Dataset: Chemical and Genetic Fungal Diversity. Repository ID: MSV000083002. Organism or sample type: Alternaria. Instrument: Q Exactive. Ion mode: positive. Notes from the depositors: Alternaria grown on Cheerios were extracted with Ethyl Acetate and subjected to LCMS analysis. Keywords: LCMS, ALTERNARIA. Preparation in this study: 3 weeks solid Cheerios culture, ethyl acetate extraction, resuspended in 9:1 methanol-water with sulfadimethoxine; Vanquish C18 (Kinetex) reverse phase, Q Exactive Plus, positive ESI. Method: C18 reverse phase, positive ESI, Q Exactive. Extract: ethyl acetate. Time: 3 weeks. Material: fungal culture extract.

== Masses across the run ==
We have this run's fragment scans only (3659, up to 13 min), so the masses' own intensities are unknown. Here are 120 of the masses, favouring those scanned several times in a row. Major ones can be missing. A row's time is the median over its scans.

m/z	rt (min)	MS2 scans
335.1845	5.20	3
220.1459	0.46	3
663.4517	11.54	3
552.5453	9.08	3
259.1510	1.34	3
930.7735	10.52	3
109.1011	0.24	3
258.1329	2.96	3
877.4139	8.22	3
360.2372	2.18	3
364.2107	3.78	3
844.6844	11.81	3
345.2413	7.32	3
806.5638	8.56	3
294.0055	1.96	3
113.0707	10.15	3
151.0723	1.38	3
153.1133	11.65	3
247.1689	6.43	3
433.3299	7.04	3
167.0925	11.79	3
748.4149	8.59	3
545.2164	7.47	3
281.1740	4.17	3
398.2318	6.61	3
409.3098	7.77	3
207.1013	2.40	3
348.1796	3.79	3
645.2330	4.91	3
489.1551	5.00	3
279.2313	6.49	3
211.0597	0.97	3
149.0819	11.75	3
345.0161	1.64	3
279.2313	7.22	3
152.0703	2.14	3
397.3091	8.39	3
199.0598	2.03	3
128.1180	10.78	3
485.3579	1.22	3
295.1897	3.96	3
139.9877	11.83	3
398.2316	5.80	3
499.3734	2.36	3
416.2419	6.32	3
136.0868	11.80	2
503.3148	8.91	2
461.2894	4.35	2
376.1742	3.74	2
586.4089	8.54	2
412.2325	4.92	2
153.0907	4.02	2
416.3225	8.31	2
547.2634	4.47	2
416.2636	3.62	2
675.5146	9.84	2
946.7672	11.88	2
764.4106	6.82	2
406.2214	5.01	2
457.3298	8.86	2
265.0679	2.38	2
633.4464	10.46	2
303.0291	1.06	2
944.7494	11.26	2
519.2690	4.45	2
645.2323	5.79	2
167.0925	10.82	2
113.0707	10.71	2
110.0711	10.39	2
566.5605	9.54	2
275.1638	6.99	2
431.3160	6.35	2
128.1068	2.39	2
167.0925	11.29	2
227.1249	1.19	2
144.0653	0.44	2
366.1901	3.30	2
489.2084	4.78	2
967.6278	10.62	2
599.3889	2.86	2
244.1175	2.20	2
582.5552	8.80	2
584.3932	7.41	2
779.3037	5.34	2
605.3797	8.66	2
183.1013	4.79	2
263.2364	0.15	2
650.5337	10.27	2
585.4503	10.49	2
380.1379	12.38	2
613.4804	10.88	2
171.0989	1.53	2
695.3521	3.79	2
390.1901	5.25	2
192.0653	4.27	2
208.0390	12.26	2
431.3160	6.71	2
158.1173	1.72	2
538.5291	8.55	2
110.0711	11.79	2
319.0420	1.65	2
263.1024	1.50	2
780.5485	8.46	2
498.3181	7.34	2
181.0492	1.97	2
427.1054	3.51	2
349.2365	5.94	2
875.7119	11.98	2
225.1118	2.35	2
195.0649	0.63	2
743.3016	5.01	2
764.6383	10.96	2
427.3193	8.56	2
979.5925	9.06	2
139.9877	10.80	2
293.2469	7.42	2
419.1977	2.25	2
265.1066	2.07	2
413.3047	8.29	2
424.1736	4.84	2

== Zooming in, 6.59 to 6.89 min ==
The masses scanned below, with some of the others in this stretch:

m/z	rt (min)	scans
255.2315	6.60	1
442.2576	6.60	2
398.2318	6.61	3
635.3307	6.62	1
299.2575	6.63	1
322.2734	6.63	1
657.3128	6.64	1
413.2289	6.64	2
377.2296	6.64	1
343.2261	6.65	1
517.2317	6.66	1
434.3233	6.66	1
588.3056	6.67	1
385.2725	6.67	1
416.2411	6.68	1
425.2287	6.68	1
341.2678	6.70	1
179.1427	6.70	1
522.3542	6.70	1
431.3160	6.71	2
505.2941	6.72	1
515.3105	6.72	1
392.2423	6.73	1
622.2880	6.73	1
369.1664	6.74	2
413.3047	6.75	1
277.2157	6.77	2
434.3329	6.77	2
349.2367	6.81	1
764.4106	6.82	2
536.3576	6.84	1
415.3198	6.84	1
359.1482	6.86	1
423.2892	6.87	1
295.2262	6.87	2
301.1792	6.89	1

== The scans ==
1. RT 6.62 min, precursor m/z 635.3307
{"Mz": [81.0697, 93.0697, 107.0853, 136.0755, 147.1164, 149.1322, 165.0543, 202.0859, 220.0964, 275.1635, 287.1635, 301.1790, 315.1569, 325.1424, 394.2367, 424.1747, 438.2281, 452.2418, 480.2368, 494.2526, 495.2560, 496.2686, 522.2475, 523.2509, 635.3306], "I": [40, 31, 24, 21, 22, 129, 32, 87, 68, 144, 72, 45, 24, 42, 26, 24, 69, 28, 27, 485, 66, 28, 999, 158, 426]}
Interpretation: Fragments with one fitting formula: 149.1322 C11H17+. Candidate ion formulas, none certain: C36H47N2O8+, score 0.17. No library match.

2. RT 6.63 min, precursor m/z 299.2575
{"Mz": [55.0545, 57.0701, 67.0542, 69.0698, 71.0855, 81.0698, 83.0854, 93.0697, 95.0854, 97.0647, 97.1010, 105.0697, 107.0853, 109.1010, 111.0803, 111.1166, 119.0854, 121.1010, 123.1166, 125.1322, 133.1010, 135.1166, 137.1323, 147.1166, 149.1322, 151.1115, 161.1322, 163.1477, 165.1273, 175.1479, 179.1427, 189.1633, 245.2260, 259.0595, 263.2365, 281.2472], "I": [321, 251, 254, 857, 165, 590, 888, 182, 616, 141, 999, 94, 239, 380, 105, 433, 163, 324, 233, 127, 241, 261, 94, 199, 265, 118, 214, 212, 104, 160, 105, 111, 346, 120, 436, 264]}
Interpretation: Composition C18H35O3+; not identified further. Estimated probability 1.00.
Peak formulas, by exact mass: 281.2472 C18H33O2+; 263.2365 C18H31O+; 245.2260 C18H29+; 163.1477 C12H19+; 161.1322 C12H17+; 151.1115 C10H15O+; 149.1322 C11H17+; 147.1166 C11H15+; 137.1323 C10H17+; 135.1166 C10H15+; 125.1322 C9H17+; 123.1166 C9H15+; 121.1010 C9H13+; 119.0854 C9H11+; 111.1166 C8H15+; 111.0803 C7H11O+; 109.1010 C8H13+; 107.0853 C8H11+; 105.0697 C8H9+; 97.1010 C7H13+; 97.0647 C6H9O+; 95.0854 C7H11+; 93.0697 C7H9+; 83.0854 C6H11+; 81.0698 C6H9+; 71.0855 C5H11+; 69.0698 C5H9+; 67.0542 C5H7+; 57.0701 C4H9+; 55.0545 C4H7+

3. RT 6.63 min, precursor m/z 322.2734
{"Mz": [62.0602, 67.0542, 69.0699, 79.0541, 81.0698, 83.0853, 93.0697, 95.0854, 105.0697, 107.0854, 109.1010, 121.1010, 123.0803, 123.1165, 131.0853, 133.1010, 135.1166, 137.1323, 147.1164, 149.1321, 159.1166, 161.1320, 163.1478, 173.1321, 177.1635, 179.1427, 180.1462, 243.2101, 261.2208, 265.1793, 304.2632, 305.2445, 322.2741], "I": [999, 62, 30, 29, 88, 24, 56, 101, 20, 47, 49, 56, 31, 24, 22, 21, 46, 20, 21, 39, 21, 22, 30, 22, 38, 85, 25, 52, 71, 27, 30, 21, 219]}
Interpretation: A weak lead: NAE 18:3, C20H35NO2, [M+H]+. Estimated probability 0.97.
Peak formulas, by exact mass: 322.2741 precursor; 261.2208 C18H29O+; 243.2101 C18H27+; 179.1427 C12H19O+; 135.1166 C10H15+; 121.1010 C9H13+; 109.1010 C8H13+; 107.0854 C8H11+; 95.0854 C7H11+; 93.0697 C7H9+; 81.0698 C6H9+; 67.0542 C5H7+; 62.0602 C2H8NO+

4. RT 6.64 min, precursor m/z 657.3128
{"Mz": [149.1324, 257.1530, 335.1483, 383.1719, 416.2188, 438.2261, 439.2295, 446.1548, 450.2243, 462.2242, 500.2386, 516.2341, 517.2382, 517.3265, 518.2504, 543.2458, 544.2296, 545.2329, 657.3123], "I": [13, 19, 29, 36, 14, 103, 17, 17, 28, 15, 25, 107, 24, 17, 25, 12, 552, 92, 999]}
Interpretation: Best ion formula, uncertain: C36H46N2NaO8+. Estimated probability 0.65.
Peak formulas, by exact mass: 657.3123 precursor; 544.2296 C30H35NNaO7+; 518.2504 C29H37NNaO6+; 516.2341 C29H35NNaO6+; 500.2386 C29H35NNaO5+; 450.2243 C25H33NNaO5+; 438.2261 C26H32NO5+; 383.1719 C23H24N2NaO2+; 335.1483 C18H23O6+

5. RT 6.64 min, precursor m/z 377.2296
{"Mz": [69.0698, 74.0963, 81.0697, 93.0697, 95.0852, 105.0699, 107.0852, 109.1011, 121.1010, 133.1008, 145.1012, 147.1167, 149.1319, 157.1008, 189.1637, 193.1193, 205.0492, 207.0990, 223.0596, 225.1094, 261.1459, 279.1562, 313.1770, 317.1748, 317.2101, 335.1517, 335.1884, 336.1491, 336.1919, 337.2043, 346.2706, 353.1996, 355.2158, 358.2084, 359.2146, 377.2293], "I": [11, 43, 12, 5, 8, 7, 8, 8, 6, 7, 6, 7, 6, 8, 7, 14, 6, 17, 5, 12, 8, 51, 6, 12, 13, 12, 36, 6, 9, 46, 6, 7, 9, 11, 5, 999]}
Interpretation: Best ion formula, uncertain: C20H34NaO5+. A better scan would help confirm this. Estimated probability 0.73.
Peak formulas, by exact mass: 377.2293 precursor; 317.2101 C20H29O3+; 279.1562 C14H24NaO4+; 261.1459 C14H22NaO3+; 225.1094 C10H18NaO4+; 207.0990 C10H16NaO3+; 193.1193 C10H18NaO2+; 189.1637 C14H21+; 157.1008 C12H13+; 149.1319 C11H17+; 147.1167 C11H15+; 145.1012 C11H13+; 121.1010 C9H13+; 109.1011 C8H13+; 107.0852 C8H11+; 105.0699 C8H9+; 95.0852 C7H11+; 93.0697 C7H9+; 81.0697 C6H9+; 69.0698 C5H9+

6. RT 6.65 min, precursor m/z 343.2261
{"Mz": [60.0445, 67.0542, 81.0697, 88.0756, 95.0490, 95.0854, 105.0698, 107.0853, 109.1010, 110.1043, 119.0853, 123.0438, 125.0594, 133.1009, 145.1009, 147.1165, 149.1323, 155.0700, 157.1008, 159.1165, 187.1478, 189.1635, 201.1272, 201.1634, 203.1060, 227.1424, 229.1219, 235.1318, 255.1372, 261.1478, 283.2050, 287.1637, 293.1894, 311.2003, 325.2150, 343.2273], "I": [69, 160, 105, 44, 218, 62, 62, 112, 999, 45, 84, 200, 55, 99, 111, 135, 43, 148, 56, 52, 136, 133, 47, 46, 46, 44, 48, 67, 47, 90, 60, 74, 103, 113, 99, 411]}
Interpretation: Composition C22H31O3+; not identified further. Estimated probability 1.00. Class: Prenol lipids.
Peak formulas, by exact mass: 343.2273 precursor; 325.2150 C22H29O2+; 311.2003 C21H27O2+; 293.1894 C21H25O+; 287.1637 C18H23O3+; 283.2050 C20H27O+; 261.1478 C16H21O3+; 255.1372 C17H19O2+; 235.1318 C14H19O3+; 229.1219 C15H17O2+; 227.1424 C16H19O+; 203.1060 C13H15O2+; 201.1634 C15H21+; 201.1272 C14H17O+; 189.1635 C14H21+; 187.1478 C14H19+; 159.1165 C12H15+; 157.1008 C12H13+; 155.0700 C8H11O3+; 149.1323 C11H17+; 147.1165 C11H15+; 145.1009 C11H13+; 125.0594 C7H9O2+; 123.0438 C7H7O2+; 119.0853 C9H11+; 109.1010 C8H13+; 107.0853 C8H11+; 105.0698 C8H9+; 95.0854 C7H11+; 95.0490 C6H7O+; 81.0697 C6H9+; 67.0542 C5H7+

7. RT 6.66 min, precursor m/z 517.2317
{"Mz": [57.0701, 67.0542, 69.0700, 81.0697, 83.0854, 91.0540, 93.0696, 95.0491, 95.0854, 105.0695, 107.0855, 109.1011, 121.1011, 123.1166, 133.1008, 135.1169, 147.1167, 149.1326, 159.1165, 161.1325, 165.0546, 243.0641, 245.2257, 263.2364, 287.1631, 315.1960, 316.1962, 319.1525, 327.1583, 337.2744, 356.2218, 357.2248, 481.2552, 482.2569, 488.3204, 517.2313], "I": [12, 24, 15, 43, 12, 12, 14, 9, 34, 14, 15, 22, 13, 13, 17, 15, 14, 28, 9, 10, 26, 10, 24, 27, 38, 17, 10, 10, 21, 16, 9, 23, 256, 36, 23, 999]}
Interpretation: Ion C27H39ClNaO6+, likely [M+Na]+ of C27H39ClO6; structure open. A better scan would help confirm this. Estimated probability 0.80.
Peak formulas, by exact mass: 517.2313 precursor; 481.2552 C27H38NaO6+; 357.2248 C17H34NaO6+; 327.1583 C20H23O4+; 319.1525 C18H23O5+; 287.1631 C18H23O3+; 263.2364 C18H31O+; 245.2257 C18H29+; 243.0641 C14H11O4+; 165.0546 C9H9O3+; 161.1325 C12H17+; 149.1326 C11H17+; 147.1167 C11H15+; 135.1169 C10H15+; 123.1166 C9H15+; 121.1011 C9H13+; 109.1011 C8H13+; 107.0855 C8H11+; 105.0695 C8H9+; 95.0854 C7H11+; 93.0696 C7H9+; 91.0540 C7H7+; 83.0854 C6H11+; 81.0697 C6H9+; 69.0700 C5H9+; 67.0542 C5H7+; 57.0701 C4H9+

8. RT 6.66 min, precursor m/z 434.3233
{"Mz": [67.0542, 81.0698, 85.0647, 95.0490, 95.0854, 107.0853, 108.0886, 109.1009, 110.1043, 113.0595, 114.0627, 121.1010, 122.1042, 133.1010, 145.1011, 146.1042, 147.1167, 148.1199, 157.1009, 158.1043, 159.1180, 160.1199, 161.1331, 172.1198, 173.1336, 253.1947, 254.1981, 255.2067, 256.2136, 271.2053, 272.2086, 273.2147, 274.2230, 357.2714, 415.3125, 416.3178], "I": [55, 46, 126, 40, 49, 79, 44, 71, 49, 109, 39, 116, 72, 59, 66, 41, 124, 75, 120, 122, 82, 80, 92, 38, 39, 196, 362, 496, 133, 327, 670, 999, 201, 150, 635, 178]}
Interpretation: Fragments with one fitting formula: 157.1009 C12H13+, 147.1167 C11H15+, 145.1011 C11H13+, 121.1010 C9H13+, 113.0595 C6H9O2+, 109.1009 C8H13+, 107.0853 C8H11+, 85.0647 C5H9O+, 67.0542 C5H7+. No formula scored well. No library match.

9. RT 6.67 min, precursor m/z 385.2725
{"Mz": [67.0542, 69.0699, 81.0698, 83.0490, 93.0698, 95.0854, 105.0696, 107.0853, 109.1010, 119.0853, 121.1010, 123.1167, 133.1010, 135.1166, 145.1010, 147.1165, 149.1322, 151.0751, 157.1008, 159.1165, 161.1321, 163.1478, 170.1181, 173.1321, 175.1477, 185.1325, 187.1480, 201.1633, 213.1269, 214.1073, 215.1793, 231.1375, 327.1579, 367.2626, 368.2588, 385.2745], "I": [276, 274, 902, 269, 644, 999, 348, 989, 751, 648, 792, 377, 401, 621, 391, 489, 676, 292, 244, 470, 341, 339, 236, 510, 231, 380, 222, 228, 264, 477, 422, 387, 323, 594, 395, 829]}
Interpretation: Composition C25H37O3+; not identified further. Estimated probability 1.00.
Peak formulas, by exact mass: 385.2745 precursor; 367.2626 C25H35O2+; 231.1375 C15H19O2+; 215.1793 C16H23+; 213.1269 C15H17O+; 201.1633 C15H21+; 187.1480 C14H19+; 185.1325 C14H17+; 175.1477 C13H19+; 173.1321 C13H17+; 163.1478 C12H19+; 161.1321 C12H17+; 159.1165 C12H15+; 157.1008 C12H13+; 151.0751 C9H11O2+; 149.1322 C11H17+; 147.1165 C11H15+; 145.1010 C11H13+; 135.1166 C10H15+; 123.1167 C9H15+; 121.1010 C9H13+; 119.0853 C9H11+; 109.1010 C8H13+; 107.0853 C8H11+; 105.0696 C8H9+; 95.0854 C7H11+; 93.0698 C7H9+; 83.0490 C5H7O+; 81.0698 C6H9+; 69.0699 C5H9+; 67.0542 C5H7+

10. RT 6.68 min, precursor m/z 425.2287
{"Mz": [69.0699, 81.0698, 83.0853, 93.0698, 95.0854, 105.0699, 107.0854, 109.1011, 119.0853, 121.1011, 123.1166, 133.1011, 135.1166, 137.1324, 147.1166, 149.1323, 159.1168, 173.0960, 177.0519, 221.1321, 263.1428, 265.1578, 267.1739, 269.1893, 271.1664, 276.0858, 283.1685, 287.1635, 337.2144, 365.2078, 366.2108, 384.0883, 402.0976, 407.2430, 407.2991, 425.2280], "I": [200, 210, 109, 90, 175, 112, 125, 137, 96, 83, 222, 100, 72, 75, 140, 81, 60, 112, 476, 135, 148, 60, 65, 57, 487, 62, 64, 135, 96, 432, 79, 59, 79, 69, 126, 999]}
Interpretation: Ion C24H34NaO5+, likely [M+Na]+ of C24H34O5; structure open. Estimated probability 0.95.
Peak formulas, by exact mass: 425.2280 precursor; 365.2078 C22H30NaO3+; 337.2144 C21H30NaO2+; 287.1635 C18H23O3+; 283.1685 C19H23O2+; 271.1664 C16H24NaO2+; 269.1893 C19H25O+; 267.1739 C19H23O+; 265.1578 C19H21O+; 221.1321 C17H17+; 177.0519 C8H10NaO3+; 173.0960 C12H13O+; 159.1168 C12H15+; 149.1323 C11H17+; 147.1166 C11H15+; 137.1324 C10H17+; 135.1166 C10H15+; 123.1166 C9H15+; 121.1011 C9H13+; 119.0853 C9H11+; 109.1011 C8H13+; 107.0854 C8H11+; 105.0699 C8H9+; 95.0854 C7H11+; 93.0698 C7H9+; 83.0853 C6H11+; 81.0698 C6H9+; 69.0699 C5H9+

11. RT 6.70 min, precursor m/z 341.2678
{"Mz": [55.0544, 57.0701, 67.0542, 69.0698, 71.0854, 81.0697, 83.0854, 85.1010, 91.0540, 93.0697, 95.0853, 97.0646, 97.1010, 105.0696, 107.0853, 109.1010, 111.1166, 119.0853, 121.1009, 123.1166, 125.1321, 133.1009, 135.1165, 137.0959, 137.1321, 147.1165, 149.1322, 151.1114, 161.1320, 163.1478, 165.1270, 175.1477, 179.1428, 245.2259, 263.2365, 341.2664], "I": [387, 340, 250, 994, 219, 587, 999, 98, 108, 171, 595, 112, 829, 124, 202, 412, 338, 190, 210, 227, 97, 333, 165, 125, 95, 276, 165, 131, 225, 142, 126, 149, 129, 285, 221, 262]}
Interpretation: Composition C20H37O4+; not identified further. Estimated probability 1.00. Class: Fatty Acyls.
Peak formulas, by exact mass: 341.2664 precursor; 263.2365 C18H31O+; 245.2259 C18H29+; 179.1428 C12H19O+; 175.1477 C13H19+; 165.1270 C11H17O+; 163.1478 C12H19+; 161.1320 C12H17+; 151.1114 C10H15O+; 149.1322 C11H17+; 147.1165 C11H15+; 137.1321 C10H17+; 137.0959 C9H13O+; 135.1165 C10H15+; 125.1321 C9H17+; 123.1166 C9H15+; 121.1009 C9H13+; 119.0853 C9H11+; 111.1166 C8H15+; 109.1010 C8H13+; 107.0853 C8H11+; 105.0696 C8H9+; 97.1010 C7H13+; 97.0646 C6H9O+; 95.0853 C7H11+; 93.0697 C7H9+; 91.0540 C7H7+; 85.1010 C6H13+; 83.0854 C6H11+; 81.0697 C6H9+; 71.0854 C5H11+; 69.0698 C5H9+; 67.0542 C5H7+; 57.0701 C4H9+; 55.0544 C4H7+

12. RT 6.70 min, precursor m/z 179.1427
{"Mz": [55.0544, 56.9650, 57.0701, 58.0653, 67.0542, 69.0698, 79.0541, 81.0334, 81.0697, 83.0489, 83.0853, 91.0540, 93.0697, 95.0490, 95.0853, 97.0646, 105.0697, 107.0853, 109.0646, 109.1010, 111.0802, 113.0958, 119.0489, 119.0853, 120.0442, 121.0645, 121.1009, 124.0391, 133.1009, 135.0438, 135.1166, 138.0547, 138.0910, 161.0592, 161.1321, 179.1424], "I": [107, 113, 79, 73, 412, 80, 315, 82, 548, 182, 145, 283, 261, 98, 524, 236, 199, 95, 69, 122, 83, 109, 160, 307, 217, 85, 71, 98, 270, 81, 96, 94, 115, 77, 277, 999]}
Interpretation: Composition C12H19O+; not identified further. Estimated probability 1.00.
Peak formulas, by exact mass: 179.1424 precursor; 161.1321 C12H17+; 135.1166 C10H15+; 121.1009 C9H13+; 121.0645 C8H9O+; 119.0853 C9H11+; 113.0958 C7H13O+; 111.0802 C7H11O+; 109.1010 C8H13+; 109.0646 C7H9O+; 107.0853 C8H11+; 105.0697 C8H9+; 97.0646 C6H9O+; 95.0853 C7H11+; 95.0490 C6H7O+; 93.0697 C7H9+; 91.0540 C7H7+; 83.0853 C6H11+; 83.0489 C5H7O+; 81.0697 C6H9+; 81.0334 C5H5O+; 79.0541 C6H7+; 69.0698 C5H9+; 67.0542 C5H7+; 57.0701 C4H9+; 55.0544 C4H7+

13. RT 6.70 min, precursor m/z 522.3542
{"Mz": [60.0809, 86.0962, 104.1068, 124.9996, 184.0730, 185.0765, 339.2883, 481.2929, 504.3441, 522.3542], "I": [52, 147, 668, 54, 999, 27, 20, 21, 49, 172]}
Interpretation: lysophosphatidylcholine; LPC 18:1; C26H52NO7P; [M+H]+.
Peak formulas, by exact mass: 522.3542 precursor; 504.3441 C26H51NO6P+; 184.0730 C5H15NO4P+; 124.9996 C2H6O4P+; 104.1068 C5H14NO+; 86.0962 C5H12N+; 60.0809 C3H10N+

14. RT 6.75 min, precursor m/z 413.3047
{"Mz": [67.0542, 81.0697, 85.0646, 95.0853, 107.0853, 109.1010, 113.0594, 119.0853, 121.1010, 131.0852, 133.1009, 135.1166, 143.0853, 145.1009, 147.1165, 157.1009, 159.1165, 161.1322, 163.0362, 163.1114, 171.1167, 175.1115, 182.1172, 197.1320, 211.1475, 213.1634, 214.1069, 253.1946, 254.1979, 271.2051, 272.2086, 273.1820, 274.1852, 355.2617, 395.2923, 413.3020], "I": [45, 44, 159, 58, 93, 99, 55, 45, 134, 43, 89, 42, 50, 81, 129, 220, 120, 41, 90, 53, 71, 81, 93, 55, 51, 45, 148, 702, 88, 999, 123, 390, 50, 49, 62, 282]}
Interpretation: Composition C27H41O3+; not identified further. Estimated probability 0.99. Class: Steroids and steroid derivatives.
Peak formulas, by exact mass: 413.3020 precursor; 355.2617 C24H35O2+; 271.2051 C19H27O+; 253.1946 C19H25+; 213.1634 C16H21+; 211.1475 C16H19+; 197.1320 C15H17+; 175.1115 C12H15O+; 171.1167 C13H15+; 163.1114 C11H15O+; 161.1322 C12H17+; 159.1165 C12H15+; 157.1009 C12H13+; 147.1165 C11H15+; 145.1009 C11H13+; 143.0853 C11H11+; 135.1166 C10H15+; 131.0852 C10H11+; 121.1010 C9H13+; 119.0853 C9H11+; 113.0594 C6H9O2+; 109.1010 C8H13+; 107.0853 C8H11+; 95.0853 C7H11+; 85.0646 C5H9O+; 81.0697 C6H9+; 67.0542 C5H7+

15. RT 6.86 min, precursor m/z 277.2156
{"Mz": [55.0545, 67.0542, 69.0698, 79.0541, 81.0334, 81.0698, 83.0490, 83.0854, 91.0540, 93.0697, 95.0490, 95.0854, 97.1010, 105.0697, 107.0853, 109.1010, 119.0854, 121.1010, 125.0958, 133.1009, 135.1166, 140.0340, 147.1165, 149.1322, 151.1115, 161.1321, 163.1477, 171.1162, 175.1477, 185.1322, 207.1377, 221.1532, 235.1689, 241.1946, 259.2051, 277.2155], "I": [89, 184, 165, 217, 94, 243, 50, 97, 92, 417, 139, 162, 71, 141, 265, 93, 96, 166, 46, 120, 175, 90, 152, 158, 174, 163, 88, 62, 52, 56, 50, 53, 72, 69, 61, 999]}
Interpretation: Composition C18H29O2+; not identified further. Estimated probability 1.00.
Peak formulas, by exact mass: 277.2155 precursor; 259.2051 C18H27O+; 241.1946 C18H25+; 235.1689 C15H23O2+; 221.1532 C14H21O2+; 207.1377 C13H19O2+; 175.1477 C13H19+; 163.1477 C12H19+; 161.1321 C12H17+; 151.1115 C10H15O+; 149.1322 C11H17+; 147.1165 C11H15+; 135.1166 C10H15+; 125.0958 C8H13O+; 121.1010 C9H13+; 119.0854 C9H11+; 109.1010 C8H13+; 107.0853 C8H11+; 105.0697 C8H9+; 97.1010 C7H13+; 95.0854 C7H11+; 95.0490 C6H7O+; 93.0697 C7H9+; 91.0540 C7H7+; 83.0854 C6H11+; 83.0490 C5H7O+; 81.0698 C6H9+; 81.0334 C5H5O+; 79.0541 C6H7+; 69.0698 C5H9+; 67.0542 C5H7+; 55.0545 C4H7+

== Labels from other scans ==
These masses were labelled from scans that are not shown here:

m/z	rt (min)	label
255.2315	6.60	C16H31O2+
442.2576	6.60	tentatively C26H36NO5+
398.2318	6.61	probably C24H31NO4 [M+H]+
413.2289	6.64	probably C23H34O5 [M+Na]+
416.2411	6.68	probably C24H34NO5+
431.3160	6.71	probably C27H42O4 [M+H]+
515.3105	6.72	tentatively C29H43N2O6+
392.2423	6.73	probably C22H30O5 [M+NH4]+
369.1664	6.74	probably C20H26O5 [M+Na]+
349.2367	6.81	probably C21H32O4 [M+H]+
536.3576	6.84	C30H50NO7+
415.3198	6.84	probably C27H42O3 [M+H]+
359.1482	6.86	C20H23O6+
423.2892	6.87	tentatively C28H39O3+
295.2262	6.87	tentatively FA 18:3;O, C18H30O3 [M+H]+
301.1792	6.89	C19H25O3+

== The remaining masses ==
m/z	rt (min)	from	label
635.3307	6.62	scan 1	no label
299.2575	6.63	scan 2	C18H35O3+
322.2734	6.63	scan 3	tentatively NAE 18:3, C20H35NO2 [M+H]+
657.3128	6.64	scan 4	tentatively C36H46N2NaO8+
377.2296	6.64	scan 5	tentatively C20H34NaO5+
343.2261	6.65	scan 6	C22H31O3+
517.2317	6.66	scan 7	probably C27H39ClO6 [M+Na]+
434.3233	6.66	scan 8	no label
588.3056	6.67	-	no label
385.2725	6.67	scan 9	C25H37O3+
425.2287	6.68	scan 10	probably C24H34O5 [M+Na]+
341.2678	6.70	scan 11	C20H37O4+
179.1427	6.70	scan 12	C12H19O+
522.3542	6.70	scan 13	LPC 18:1, C26H52NO7P [M+H]+
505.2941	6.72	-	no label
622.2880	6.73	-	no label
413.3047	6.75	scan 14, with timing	probably [M+H-H2O]+ of the molecule that gives 431.3160 (C27H42O4)
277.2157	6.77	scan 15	C18H29O2+
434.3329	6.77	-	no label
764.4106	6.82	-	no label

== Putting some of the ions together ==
- At 6.71 min, 2 masses probably come from one molecule, C27H42O4: 431.3160 [M+H]+ and 413.3047 [M+H-H2O]+.